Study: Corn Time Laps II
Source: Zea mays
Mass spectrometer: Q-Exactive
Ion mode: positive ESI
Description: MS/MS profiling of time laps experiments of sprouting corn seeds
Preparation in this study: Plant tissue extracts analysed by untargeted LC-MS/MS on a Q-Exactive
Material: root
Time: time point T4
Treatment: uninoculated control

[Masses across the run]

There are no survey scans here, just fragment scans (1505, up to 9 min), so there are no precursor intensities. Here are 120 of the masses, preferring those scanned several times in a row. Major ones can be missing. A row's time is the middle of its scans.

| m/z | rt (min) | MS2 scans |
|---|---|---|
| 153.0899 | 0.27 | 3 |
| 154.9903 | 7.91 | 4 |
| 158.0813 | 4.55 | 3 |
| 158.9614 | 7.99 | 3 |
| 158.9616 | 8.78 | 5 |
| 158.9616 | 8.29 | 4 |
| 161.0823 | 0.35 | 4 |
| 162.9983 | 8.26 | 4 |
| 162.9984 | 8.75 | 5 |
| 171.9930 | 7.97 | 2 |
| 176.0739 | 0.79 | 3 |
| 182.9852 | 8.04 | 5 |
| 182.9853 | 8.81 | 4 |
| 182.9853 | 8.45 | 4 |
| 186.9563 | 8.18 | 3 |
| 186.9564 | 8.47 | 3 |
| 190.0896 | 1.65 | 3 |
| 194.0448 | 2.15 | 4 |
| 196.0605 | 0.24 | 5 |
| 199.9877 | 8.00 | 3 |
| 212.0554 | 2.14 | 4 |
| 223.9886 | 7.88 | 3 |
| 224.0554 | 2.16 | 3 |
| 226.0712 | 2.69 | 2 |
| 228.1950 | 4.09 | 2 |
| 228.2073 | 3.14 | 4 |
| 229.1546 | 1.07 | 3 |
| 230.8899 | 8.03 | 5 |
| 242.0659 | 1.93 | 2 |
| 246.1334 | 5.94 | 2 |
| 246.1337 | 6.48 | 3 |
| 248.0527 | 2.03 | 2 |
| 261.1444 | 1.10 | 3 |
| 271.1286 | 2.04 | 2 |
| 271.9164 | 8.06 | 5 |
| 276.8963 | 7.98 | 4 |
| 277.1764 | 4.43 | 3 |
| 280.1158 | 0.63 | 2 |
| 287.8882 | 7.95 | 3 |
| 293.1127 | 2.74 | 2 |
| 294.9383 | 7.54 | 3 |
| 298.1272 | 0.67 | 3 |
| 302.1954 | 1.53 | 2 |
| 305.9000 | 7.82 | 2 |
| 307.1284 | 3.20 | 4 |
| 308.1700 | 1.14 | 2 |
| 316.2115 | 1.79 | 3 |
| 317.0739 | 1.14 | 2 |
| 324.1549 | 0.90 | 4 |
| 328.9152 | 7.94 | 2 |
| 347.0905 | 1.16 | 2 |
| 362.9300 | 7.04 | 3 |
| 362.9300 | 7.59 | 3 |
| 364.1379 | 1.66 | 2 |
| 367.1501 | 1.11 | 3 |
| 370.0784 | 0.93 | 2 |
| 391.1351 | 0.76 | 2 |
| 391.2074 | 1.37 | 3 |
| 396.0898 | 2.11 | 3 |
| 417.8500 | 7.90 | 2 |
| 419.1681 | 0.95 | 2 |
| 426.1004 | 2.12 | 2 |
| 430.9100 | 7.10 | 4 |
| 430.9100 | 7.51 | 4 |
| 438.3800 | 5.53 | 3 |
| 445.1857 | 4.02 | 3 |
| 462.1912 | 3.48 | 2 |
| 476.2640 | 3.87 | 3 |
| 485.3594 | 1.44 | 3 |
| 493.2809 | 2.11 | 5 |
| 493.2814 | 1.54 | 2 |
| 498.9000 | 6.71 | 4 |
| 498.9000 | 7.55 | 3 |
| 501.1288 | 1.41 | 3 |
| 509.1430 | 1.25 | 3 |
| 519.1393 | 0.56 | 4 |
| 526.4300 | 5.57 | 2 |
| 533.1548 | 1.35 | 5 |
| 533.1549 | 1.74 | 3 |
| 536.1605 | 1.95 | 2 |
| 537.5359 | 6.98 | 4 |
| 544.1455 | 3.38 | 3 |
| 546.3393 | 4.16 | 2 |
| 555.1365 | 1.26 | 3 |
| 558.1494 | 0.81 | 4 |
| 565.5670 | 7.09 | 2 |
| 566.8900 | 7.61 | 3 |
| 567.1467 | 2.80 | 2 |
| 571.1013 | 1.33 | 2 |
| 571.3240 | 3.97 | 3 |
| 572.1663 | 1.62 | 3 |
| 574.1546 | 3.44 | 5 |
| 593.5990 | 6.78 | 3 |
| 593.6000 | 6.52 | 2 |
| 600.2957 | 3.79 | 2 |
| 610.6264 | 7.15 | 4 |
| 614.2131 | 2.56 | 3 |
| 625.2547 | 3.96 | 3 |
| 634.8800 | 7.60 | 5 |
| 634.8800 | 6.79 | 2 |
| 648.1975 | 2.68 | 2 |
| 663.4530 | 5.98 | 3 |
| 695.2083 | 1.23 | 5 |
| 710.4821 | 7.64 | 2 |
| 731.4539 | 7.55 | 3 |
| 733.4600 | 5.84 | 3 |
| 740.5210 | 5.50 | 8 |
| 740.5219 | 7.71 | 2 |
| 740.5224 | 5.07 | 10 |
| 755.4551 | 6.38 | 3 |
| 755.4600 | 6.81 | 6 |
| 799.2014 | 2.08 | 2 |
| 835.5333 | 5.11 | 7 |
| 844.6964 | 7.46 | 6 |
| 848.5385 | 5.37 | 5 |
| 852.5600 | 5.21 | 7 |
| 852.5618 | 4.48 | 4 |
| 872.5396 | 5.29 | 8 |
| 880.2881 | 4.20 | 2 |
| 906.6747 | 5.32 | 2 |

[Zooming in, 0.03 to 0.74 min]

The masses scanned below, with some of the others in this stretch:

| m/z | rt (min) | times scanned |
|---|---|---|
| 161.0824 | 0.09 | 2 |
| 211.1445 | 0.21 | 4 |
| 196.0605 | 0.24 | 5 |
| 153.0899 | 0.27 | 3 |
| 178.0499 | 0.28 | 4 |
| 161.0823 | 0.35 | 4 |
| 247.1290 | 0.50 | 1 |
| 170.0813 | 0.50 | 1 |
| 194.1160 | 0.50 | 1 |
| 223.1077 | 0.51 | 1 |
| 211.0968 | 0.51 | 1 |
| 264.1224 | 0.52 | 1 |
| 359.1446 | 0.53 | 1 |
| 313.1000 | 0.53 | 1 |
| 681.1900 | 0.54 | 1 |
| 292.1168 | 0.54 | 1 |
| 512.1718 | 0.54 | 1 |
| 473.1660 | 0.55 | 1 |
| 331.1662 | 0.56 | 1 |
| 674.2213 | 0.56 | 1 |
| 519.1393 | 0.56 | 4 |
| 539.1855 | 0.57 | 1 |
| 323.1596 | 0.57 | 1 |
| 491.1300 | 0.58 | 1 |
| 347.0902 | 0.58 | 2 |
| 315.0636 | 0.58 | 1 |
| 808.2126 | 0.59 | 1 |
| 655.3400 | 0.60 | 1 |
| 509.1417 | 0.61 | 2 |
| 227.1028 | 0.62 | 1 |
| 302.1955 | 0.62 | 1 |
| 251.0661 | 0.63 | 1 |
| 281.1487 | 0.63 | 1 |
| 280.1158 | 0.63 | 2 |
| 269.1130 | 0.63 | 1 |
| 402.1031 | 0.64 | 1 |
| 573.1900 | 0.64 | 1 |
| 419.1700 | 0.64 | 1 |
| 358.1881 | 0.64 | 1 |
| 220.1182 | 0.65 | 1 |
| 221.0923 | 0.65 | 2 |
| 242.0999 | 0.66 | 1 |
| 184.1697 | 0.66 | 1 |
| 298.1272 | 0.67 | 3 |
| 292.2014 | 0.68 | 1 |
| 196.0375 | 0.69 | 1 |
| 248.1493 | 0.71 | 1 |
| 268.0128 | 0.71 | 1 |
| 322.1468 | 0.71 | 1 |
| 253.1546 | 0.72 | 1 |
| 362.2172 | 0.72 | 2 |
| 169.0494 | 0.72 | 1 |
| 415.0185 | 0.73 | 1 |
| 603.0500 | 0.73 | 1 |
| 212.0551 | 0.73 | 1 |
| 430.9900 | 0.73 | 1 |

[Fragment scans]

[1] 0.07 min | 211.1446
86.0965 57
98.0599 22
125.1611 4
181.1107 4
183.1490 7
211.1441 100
Ion C11H19N2O2+, likely [M+H]+ of C11H18N2O2; structure open. Confidence 0.84.
Possible structures for C11H18N2O2 [M+H]+ (probability): Cyclo(proline-leucine), CC(C)CC1NC(=O)C2CCCN2C1=O (36%) | other (64%)
Assigned peaks: m/z 86.0965 C5H12N+ | m/z 98.0599 C5H8NO+ | m/z 183.1490 C10H19N2O+ (loss of CO) | m/z 211.1441 C11H19N2O2+ precursor

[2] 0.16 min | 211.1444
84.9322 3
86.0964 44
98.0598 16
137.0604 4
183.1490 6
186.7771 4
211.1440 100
Tentatively Cyclo(proline-leucine), CC(C)CC1NC(=O)C2CCCN2C1=O or a related isomer (C11H18N2O2, [M+H]+). Confidence 0.51.
Possible structures for C11H18N2O2 [M+H]+ (probability): Cyclo(proline-leucine), CC(C)CC1NC(=O)C2CCCN2C1=O (42%) | other (58%)
Assigned peaks: m/z 86.0964 C5H12N+ | m/z 98.0598 C5H8NO+ | m/z 137.0604 C8H9O2+ (loss of C3H10N2) | m/z 183.1490 C10H19N2O+ (loss of CO) | m/z 211.1440 C11H19N2O2+ precursor

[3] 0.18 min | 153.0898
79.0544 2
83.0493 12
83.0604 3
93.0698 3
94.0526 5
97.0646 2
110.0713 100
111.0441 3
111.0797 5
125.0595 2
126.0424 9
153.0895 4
Ion C9H13O2+, likely [M+H]+ of C9H12O2; structure open.

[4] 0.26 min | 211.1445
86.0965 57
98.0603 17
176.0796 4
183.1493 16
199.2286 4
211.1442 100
Ion C11H19N2O2+, likely [M+H]+ of C11H18N2O2; structure open. Confidence 0.81. Class: Carboxylic acids and derivatives.
Possible structures for C11H18N2O2 [M+H]+ (probability): Cyclo(proline-leucine), CC(C)CC1NC(=O)C2CCCN2C1=O (36%) | other (64%)
Assigned peaks: m/z 86.0965 C5H12N+ | m/z 98.0603 C5H8NO+ | m/z 183.1493 C10H19N2O+ (loss of CO) | m/z 211.1442 C11H19N2O2+ precursor

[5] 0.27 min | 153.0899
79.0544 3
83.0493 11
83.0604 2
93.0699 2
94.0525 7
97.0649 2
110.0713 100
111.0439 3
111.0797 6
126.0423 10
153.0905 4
Ion C9H13O2+, likely [M+H]+ of C9H12O2; structure open.

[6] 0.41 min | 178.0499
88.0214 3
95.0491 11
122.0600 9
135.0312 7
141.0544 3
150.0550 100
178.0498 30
The ion is C9H8NO3+. Confidence 1.00.
Assigned peaks: m/z 95.0491 C6H7O+ (loss of C3HNO2) | m/z 122.0600 C7H8NO+ (loss of C2O2) | m/z 150.0550 C8H8NO2+ (loss of CO) | m/z 178.0498 C9H8NO3+ precursor

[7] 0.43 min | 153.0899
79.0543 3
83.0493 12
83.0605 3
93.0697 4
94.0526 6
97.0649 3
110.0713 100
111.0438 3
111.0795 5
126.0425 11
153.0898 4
Ion C9H13O2+, likely [M+H]+ of C9H12O2; structure open.

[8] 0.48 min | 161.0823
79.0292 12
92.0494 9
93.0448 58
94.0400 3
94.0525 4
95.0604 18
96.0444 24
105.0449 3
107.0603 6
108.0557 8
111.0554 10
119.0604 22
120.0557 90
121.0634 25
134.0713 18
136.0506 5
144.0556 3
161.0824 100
The ion is C8H9N4+. Confidence 1.00.
Assigned peaks: m/z 79.0292 C4H3N2+ (loss of C4H6N2) | m/z 92.0494 C6H6N+ (loss of C2H3N3) | m/z 93.0448 C5H5N2+ (loss of C3H4N2) | m/z 95.0604 C5H7N2+ (loss of C3H2N2) | m/z 107.0603 C6H7N2+ (loss of C2H2N2) | m/z 108.0557 C5H6N3+ (loss of C3H3N) | m/z 119.0604 C7H7N2+ (loss of CH2N2) | m/z 120.0557 C6H6N3+ (loss of C2H3N) | m/z 121.0634 C6H7N3+• | m/z 134.0713 C7H8N3+ (loss of HCN) | m/z 161.0824 C8H9N4+ precursor

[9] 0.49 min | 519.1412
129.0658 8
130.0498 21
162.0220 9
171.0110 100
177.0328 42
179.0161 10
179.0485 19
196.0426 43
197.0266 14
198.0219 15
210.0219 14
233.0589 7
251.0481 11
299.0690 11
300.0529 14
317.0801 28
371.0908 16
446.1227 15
Ion C19H27N4O11S+, likely [M+H]+ of C19H26N4O11S; structure open. Confidence 0.81.
Assigned peaks: m/z 129.0658 C5H9N2O2+ | m/z 130.0498 C5H8NO3+ | m/z 162.0220 C5H8NO3S+ | m/z 171.0110 C7H7O3S+ | m/z 179.0161 C9H7O2S+ | m/z 196.0426 C9H10NO2S+ | m/z 197.0266 C9H9O3S+ | m/z 198.0219 C8H8NO3S+ | m/z 210.0219 C9H8NO3S+ | m/z 299.0690 C12H15N2O5S+ | m/z 300.0529 C12H14NO6S+ | m/z 317.0801 C12H17N2O6S+ | m/z 371.0908 C15H19N2O7S+ | m/z 446.1227 C17H24N3O9S+ (loss of C2H3NO2)

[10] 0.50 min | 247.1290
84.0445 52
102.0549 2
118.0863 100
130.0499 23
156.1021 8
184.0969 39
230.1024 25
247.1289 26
Likely gamma-glutamylvaline, CC(C)C(NC(=O)CCC(N)C(=O)O)C(=O)O (C10H18N2O5, [M+H]+). Confidence 0.72.
Possible structures for C10H18N2O5 [M+H]+ (probability): gamma-glutamylvaline, CC(C)C(NC(=O)CCC(N)C(=O)O)C(=O)O (72%) | 2-amino-5-[[(1S)-1-carboxybutyl]amino]-5-oxopentanoic acid, CCCC(NC(=O)CCC(N)C(=O)O)C(=O)O (8%) | other (20%)
Assigned peaks: m/z 84.0445 C4H6NO+ | m/z 118.0863 C5H12NO2+ from *NC(C(=O)O)C(C)C | m/z 130.0499 C5H8NO3+ from *C(=O)CCC(N)C(=O)O | m/z 156.1021 C8H14NO2+ (loss of C2H5NO3) | m/z 184.0969 C9H14NO3+ (loss of CH5NO2) | m/z 230.1024 C10H16NO5+ (loss of NH3) | m/z 247.1289 C10H19N2O5+ precursor

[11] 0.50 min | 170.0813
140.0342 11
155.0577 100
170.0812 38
Ion C8H12NO3+, likely [M+H]+ of C8H11NO3; structure open. Confidence 0.97.
Assigned peaks: m/z 140.0342 C6H6NO3+ (loss of C2H6) | m/z 155.0577 C7H9NO3+• | m/z 170.0812 C8H12NO3+ precursor

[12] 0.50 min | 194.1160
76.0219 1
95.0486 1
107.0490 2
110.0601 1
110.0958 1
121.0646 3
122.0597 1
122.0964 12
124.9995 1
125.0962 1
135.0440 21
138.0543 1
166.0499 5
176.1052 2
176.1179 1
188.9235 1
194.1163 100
Small ions: 125.0962 C8H13O+, 122.0964 C8H12N+.

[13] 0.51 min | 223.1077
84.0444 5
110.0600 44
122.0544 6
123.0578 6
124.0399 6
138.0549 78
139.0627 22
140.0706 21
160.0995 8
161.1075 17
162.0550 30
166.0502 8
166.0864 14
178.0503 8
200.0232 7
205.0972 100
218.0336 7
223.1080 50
Ion C11H15N2O3+, likely [M+H]+ of C11H14N2O3; structure open. Confidence 0.84.
Assigned peaks: m/z 84.0444 C4H6NO+ | m/z 110.0600 C6H8NO+ | m/z 124.0399 C6H6NO2+ (loss of C5H9NO) | m/z 138.0549 C7H8NO2+ (loss of C4H7NO) | m/z 139.0627 C7H9NO2+• | m/z 140.0706 C7H10NO2+ (loss of C4H5NO) | m/z 161.1075 C10H13N2+ (loss of CH2O3) | m/z 162.0550 C9H8NO2+ (loss of C2H7NO) | m/z 166.0502 C8H8NO3+ (loss of C3H7N) | m/z 166.0864 C9H12NO2+ (loss of C2H3NO) | m/z 178.0503 C9H8NO3+ (loss of C2H7N) | m/z 205.0972 C11H13N2O2+ (loss of H2O) | m/z 223.1080 C11H15N2O3+ precursor

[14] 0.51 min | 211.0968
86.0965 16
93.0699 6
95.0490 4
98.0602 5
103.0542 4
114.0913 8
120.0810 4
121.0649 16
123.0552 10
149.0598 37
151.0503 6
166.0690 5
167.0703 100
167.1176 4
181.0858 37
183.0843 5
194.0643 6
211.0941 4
Losses from the precursor: CH2O to 181.0858. Small ions: 121.0649 C8H9O+, 93.0699 C7H9+.

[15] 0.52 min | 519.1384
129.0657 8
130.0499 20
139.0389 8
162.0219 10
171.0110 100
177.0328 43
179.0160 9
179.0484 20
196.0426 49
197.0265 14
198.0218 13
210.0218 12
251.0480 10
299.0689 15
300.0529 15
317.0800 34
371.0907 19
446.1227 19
Ion C19H27N4O11S+, likely [M+H]+ of C19H26N4O11S; structure open. Confidence 0.81.
Assigned peaks: m/z 129.0657 C5H9N2O2+ | m/z 130.0499 C5H8NO3+ | m/z 139.0389 C7H7O3+ | m/z 162.0219 C5H8NO3S+ | m/z 171.0110 C7H7O3S+ | m/z 179.0160 C9H7O2S+ | m/z 196.0426 C9H10NO2S+ | m/z 197.0265 C9H9O3S+ | m/z 198.0218 C8H8NO3S+ | m/z 210.0218 C9H8NO3S+ | m/z 299.0689 C12H15N2O5S+ | m/z 300.0529 C12H14NO6S+ | m/z 317.0800 C12H17N2O6S+ | m/z 371.0907 C15H19N2O7S+ | m/z 446.1227 C17H24N3O9S+ (loss of C2H3NO2)

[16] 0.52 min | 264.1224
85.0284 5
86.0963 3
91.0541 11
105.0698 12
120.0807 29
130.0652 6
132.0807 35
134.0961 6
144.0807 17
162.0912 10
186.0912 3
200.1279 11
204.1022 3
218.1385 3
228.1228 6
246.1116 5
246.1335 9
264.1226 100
The ion is C14H18NO4+. Confidence 0.99.
Assigned peaks: m/z 85.0284 C4H5O2+ | m/z 86.0963 C5H12N+ | m/z 91.0541 C7H7+ | m/z 105.0698 C8H9+ | m/z 120.0807 C8H10N+ | m/z 130.0652 C9H8N+ | m/z 132.0807 C9H10N+ | m/z 134.0961 C9H12N+ | m/z 144.0807 C10H10N+ | m/z 162.0912 C10H12NO+ | m/z 186.0912 C12H12NO+ (loss of C2H6O3) | m/z 204.1022 C12H14NO2+ (loss of C2H4O2) | m/z 246.1116 C14H16NO3+ (loss of H2O) | m/z 264.1226 C14H18NO4+ precursor

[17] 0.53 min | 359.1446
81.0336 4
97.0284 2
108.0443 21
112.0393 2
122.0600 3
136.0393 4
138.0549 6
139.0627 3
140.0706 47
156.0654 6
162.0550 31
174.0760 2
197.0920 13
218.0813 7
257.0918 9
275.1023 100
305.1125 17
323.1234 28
Ion C15H23N2O8+, likely [M+H]+ of C15H22N2O8; structure open. Confidence 0.97.
Assigned peaks: m/z 81.0336 C5H5O+ | m/z 108.0443 C6H6NO+ | m/z 136.0393 C7H6NO2+ | m/z 138.0549 C7H8NO2+ | m/z 140.0706 C7H10NO2+ | m/z 156.0654 C7H10NO3+ | m/z 162.0550 C9H8NO2+ | m/z 197.0920 C9H13N2O3+ | m/z 218.0813 C12H12NO3+ | m/z 257.0918 C14H13N2O3+ | m/z 275.1023 C14H15N2O4+ | m/z 305.1125 C15H17N2O5+ (loss of 3 H2O) | m/z 323.1234 C15H19N2O6+ (loss of 2 H2O)

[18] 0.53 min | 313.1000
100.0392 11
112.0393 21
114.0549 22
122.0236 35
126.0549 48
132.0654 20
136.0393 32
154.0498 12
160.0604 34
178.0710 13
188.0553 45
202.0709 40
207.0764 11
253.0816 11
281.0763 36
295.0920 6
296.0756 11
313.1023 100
Candidate ion formulas, none certain: C11H18N2NaO7+, score 0.41. Small ions: 132.0654 C5H10NO3+, 114.0549 C5H8NO2+, 112.0393 C5H6NO2+, 100.0392 C4H6NO2+.

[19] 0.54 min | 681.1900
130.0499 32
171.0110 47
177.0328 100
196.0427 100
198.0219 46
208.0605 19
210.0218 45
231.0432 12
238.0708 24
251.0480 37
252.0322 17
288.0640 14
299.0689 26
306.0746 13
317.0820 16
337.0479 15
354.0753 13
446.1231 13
Small ions: 130.0499 C5H8NO3+.

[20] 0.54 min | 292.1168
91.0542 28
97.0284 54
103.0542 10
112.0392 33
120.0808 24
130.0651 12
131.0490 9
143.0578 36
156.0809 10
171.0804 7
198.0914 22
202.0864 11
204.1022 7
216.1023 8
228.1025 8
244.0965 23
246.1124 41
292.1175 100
Ion formula probably C15H18NO5+. Confidence 0.77.
Assigned peaks: m/z 91.0542 C7H7+ | m/z 97.0284 C5H5O2+ | m/z 103.0542 C8H7+ | m/z 112.0392 C5H6NO2+ | m/z 120.0808 C8H10N+ | m/z 130.0651 C9H8N+ | m/z 131.0490 C9H7O+ | m/z 156.0809 C11H10N+ | m/z 171.0804 C12H11O+ | m/z 198.0914 C13H12NO+ (loss of C2H6O4) | m/z 202.0864 C12H12NO2+ (loss of C3H6O3) | m/z 204.1022 C12H14NO2+ (loss of C3H4O3) | m/z 216.1023 C13H14NO2+ (loss of C2H4O3) | m/z 228.1025 C14H14NO2+ (loss of CH2O2 + H2O) | m/z 244.0965 C14H14NO3+ (loss of CH4O2) | m/z 246.1124 C14H16NO3+ (loss of CH2O2) | m/z 292.1175 C15H18NO5+ precursor

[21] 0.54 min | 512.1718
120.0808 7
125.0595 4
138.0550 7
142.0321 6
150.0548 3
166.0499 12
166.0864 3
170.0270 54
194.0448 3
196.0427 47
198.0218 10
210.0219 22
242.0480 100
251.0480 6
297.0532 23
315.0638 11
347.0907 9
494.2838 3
Ion formula probably C21H31NNaO12+. This ion alone may not settle the call.

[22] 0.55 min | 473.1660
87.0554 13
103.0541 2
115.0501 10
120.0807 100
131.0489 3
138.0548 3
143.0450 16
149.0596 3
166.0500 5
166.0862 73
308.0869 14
Candidate ion formulas, none certain: C22H25N4O8+, score 0.09. Small ions: 143.0450 C5H7N2O3+, 120.0807 C8H10N+, 115.0501 C4H7N2O2+, 87.0554 C3H7N2O+. Often a marker: 120.0807 (phenylalanine immonium); isomers are possible.

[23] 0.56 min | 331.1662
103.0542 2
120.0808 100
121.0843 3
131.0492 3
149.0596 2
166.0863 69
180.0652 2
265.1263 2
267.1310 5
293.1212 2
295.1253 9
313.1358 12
The ion is C18H23N2O4+. Confidence 1.00. Class: Carboxylic acids and derivatives.
Assigned peaks: m/z 120.0808 C8H10N+ | m/z 166.0863 C9H12NO2+

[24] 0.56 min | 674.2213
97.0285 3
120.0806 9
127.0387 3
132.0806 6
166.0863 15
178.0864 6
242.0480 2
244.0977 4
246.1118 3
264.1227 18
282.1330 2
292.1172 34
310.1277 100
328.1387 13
Candidate ion formulas, none certain: C29H41NO15P+, score 0.18. Small ions: 132.0806 C9H10N+, 120.0806 C8H10N+.

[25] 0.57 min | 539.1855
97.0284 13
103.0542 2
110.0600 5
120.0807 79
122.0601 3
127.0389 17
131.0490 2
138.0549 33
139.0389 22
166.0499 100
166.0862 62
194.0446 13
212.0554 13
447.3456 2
Candidate ion formulas, none certain: C24H31N2O12+, score 0.08. Small ions: 120.0807 C8H10N+. Often a marker: 120.0807 (phenylalanine immonium); isomers are possible.

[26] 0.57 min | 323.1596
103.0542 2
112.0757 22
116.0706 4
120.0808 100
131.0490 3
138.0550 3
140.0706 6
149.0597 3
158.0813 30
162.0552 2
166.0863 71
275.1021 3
Ion C16H23N2O5+, likely [M+H]+ of C16H22N2O5; structure open. Confidence 0.95. Class: Carboxylic acids and derivatives.
Assigned peaks: m/z 112.0757 C6H10NO+ | m/z 120.0808 C8H10N+ | m/z 140.0706 C7H10NO2+ | m/z 158.0813 C7H12NO3+ | m/z 166.0863 C9H12NO2+

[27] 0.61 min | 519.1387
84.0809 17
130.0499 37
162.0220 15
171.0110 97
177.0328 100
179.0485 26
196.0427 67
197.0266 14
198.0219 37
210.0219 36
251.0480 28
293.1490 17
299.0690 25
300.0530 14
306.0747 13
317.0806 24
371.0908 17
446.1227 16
Ion C19H27N4O11S+, likely [M+H]+ of C19H26N4O11S; structure open. Confidence 0.81.
Assigned peaks: m/z 84.0809 C5H10N+ | m/z 130.0499 C5H8NO3+ | m/z 162.0220 C5H8NO3S+ | m/z 171.0110 C7H7O3S+ | m/z 196.0427 C9H10NO2S+ | m/z 197.0266 C9H9O3S+ | m/z 198.0219 C8H8NO3S+ | m/z 210.0219 C9H8NO3S+ | m/z 293.1490 C15H21N2O4+ | m/z 299.0690 C12H15N2O5S+ | m/z 300.0530 C12H14NO6S+ | m/z 317.0806 C12H17N2O6S+ | m/z 371.0908 C15H19N2O7S+ | m/z 446.1227 C17H24N3O9S+ (loss of C2H3NO2)

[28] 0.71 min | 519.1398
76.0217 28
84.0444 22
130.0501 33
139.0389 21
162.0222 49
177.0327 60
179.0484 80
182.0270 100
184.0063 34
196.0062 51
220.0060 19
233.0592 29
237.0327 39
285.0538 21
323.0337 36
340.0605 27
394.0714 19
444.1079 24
Ion C19H27N4O11S+, likely [M+H]+ of C19H26N4O11S; structure open. A better scan would help confirm this. Confidence 0.75.
Assigned peaks: m/z 76.0217 C2H6NS+ | m/z 84.0444 C4H6NO+ | m/z 130.0501 C5H8NO3+ | m/z 139.0389 C7H7O3+ | m/z 162.0222 C5H8NO3S+ | m/z 182.0270 C8H8NO2S+ | m/z 184.0063 C7H6NO3S+ | m/z 196.0062 C8H6NO3S+ | m/z 323.0337 C13H11N2O6S+ | m/z 394.0714 C16H16N3O7S+ | m/z 444.1079 C17H22N3O9S+ (loss of C2H5NO2)

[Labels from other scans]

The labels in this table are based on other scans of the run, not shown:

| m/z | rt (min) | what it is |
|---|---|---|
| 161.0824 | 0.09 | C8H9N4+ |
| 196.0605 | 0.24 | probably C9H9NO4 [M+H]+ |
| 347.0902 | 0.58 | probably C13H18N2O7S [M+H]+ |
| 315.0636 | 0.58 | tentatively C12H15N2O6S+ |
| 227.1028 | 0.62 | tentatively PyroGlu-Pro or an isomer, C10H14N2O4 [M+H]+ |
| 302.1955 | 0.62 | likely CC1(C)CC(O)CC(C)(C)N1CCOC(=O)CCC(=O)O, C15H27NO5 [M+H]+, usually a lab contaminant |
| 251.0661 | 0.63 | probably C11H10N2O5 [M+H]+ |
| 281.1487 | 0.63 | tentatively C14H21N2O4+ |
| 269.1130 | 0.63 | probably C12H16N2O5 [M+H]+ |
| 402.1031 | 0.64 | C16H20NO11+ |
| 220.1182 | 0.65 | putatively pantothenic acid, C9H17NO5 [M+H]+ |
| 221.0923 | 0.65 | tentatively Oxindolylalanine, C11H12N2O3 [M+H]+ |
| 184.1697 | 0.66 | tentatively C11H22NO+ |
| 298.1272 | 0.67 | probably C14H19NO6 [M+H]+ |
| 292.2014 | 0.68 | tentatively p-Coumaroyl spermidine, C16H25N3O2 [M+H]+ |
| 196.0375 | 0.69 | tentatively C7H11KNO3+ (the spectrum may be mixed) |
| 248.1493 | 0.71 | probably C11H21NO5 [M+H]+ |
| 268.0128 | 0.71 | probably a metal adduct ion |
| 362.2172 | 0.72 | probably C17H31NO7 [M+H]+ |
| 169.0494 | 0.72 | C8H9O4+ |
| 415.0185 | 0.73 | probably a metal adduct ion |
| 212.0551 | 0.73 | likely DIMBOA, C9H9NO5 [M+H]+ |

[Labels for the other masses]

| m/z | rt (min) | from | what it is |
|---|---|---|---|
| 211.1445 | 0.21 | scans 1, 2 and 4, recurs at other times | tentatively Cyclo(proline-leucine) or an isomer, C11H18N2O2 [M+H]+ (perhaps background, or a peak's tail) |
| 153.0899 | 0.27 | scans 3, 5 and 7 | probably C9H12O2 [M+H]+ |
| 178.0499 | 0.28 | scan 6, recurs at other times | C9H8NO3+ (perhaps background, or a peak's tail) |
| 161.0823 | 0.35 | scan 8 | C8H9N4+ |
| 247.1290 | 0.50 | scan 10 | likely gamma-glutamylvaline, C10H18N2O5 [M+H]+ |
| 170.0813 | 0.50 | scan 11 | probably C8H11NO3 [M+H]+ |
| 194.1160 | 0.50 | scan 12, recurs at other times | not assigned (perhaps background, or a peak's tail) |
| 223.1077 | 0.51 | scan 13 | probably C11H14N2O3 [M+H]+ |
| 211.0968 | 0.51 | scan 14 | not assigned |
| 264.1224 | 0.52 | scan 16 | C14H18NO4+ |
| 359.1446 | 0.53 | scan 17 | probably C15H22N2O8 [M+H]+ |
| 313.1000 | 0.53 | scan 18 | not assigned |
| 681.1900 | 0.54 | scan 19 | not assigned |
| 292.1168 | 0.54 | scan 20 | tentatively C15H18NO5+ |
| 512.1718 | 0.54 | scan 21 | tentatively C21H31NNaO12+ |
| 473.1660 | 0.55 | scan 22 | not assigned |
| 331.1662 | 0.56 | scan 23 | C18H23N2O4+ |
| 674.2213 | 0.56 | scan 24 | not assigned |
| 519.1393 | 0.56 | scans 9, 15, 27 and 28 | probably C19H26N4O11S [M+H]+ |
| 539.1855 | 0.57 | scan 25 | not assigned |
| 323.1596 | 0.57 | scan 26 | probably C16H22N2O5 [M+H]+ |
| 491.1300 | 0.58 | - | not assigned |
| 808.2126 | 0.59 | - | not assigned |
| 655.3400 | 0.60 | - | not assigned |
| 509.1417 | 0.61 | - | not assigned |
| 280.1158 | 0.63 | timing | probably [M+H-H2O]+ of the molecule that gives 298.1272 (C14H19NO6) |
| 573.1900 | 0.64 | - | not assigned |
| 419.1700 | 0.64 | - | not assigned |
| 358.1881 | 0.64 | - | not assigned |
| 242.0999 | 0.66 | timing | probably [M+Na]+ of the molecule that gives 220.1182 (putatively pantothenic acid) |
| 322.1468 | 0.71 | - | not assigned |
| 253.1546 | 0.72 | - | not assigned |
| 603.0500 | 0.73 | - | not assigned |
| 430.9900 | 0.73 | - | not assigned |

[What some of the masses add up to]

- At 0.65 min, 2 masses probably come from one molecule, putatively pantothenic acid (C9H17NO5): 220.1182 [M+H]+ and 242.0999 [M+Na]+.
- At 0.67 min, 2 masses probably come from one molecule, C14H19NO6: 298.1272 [M+H]+ and 280.1158 [M+H-H2O]+.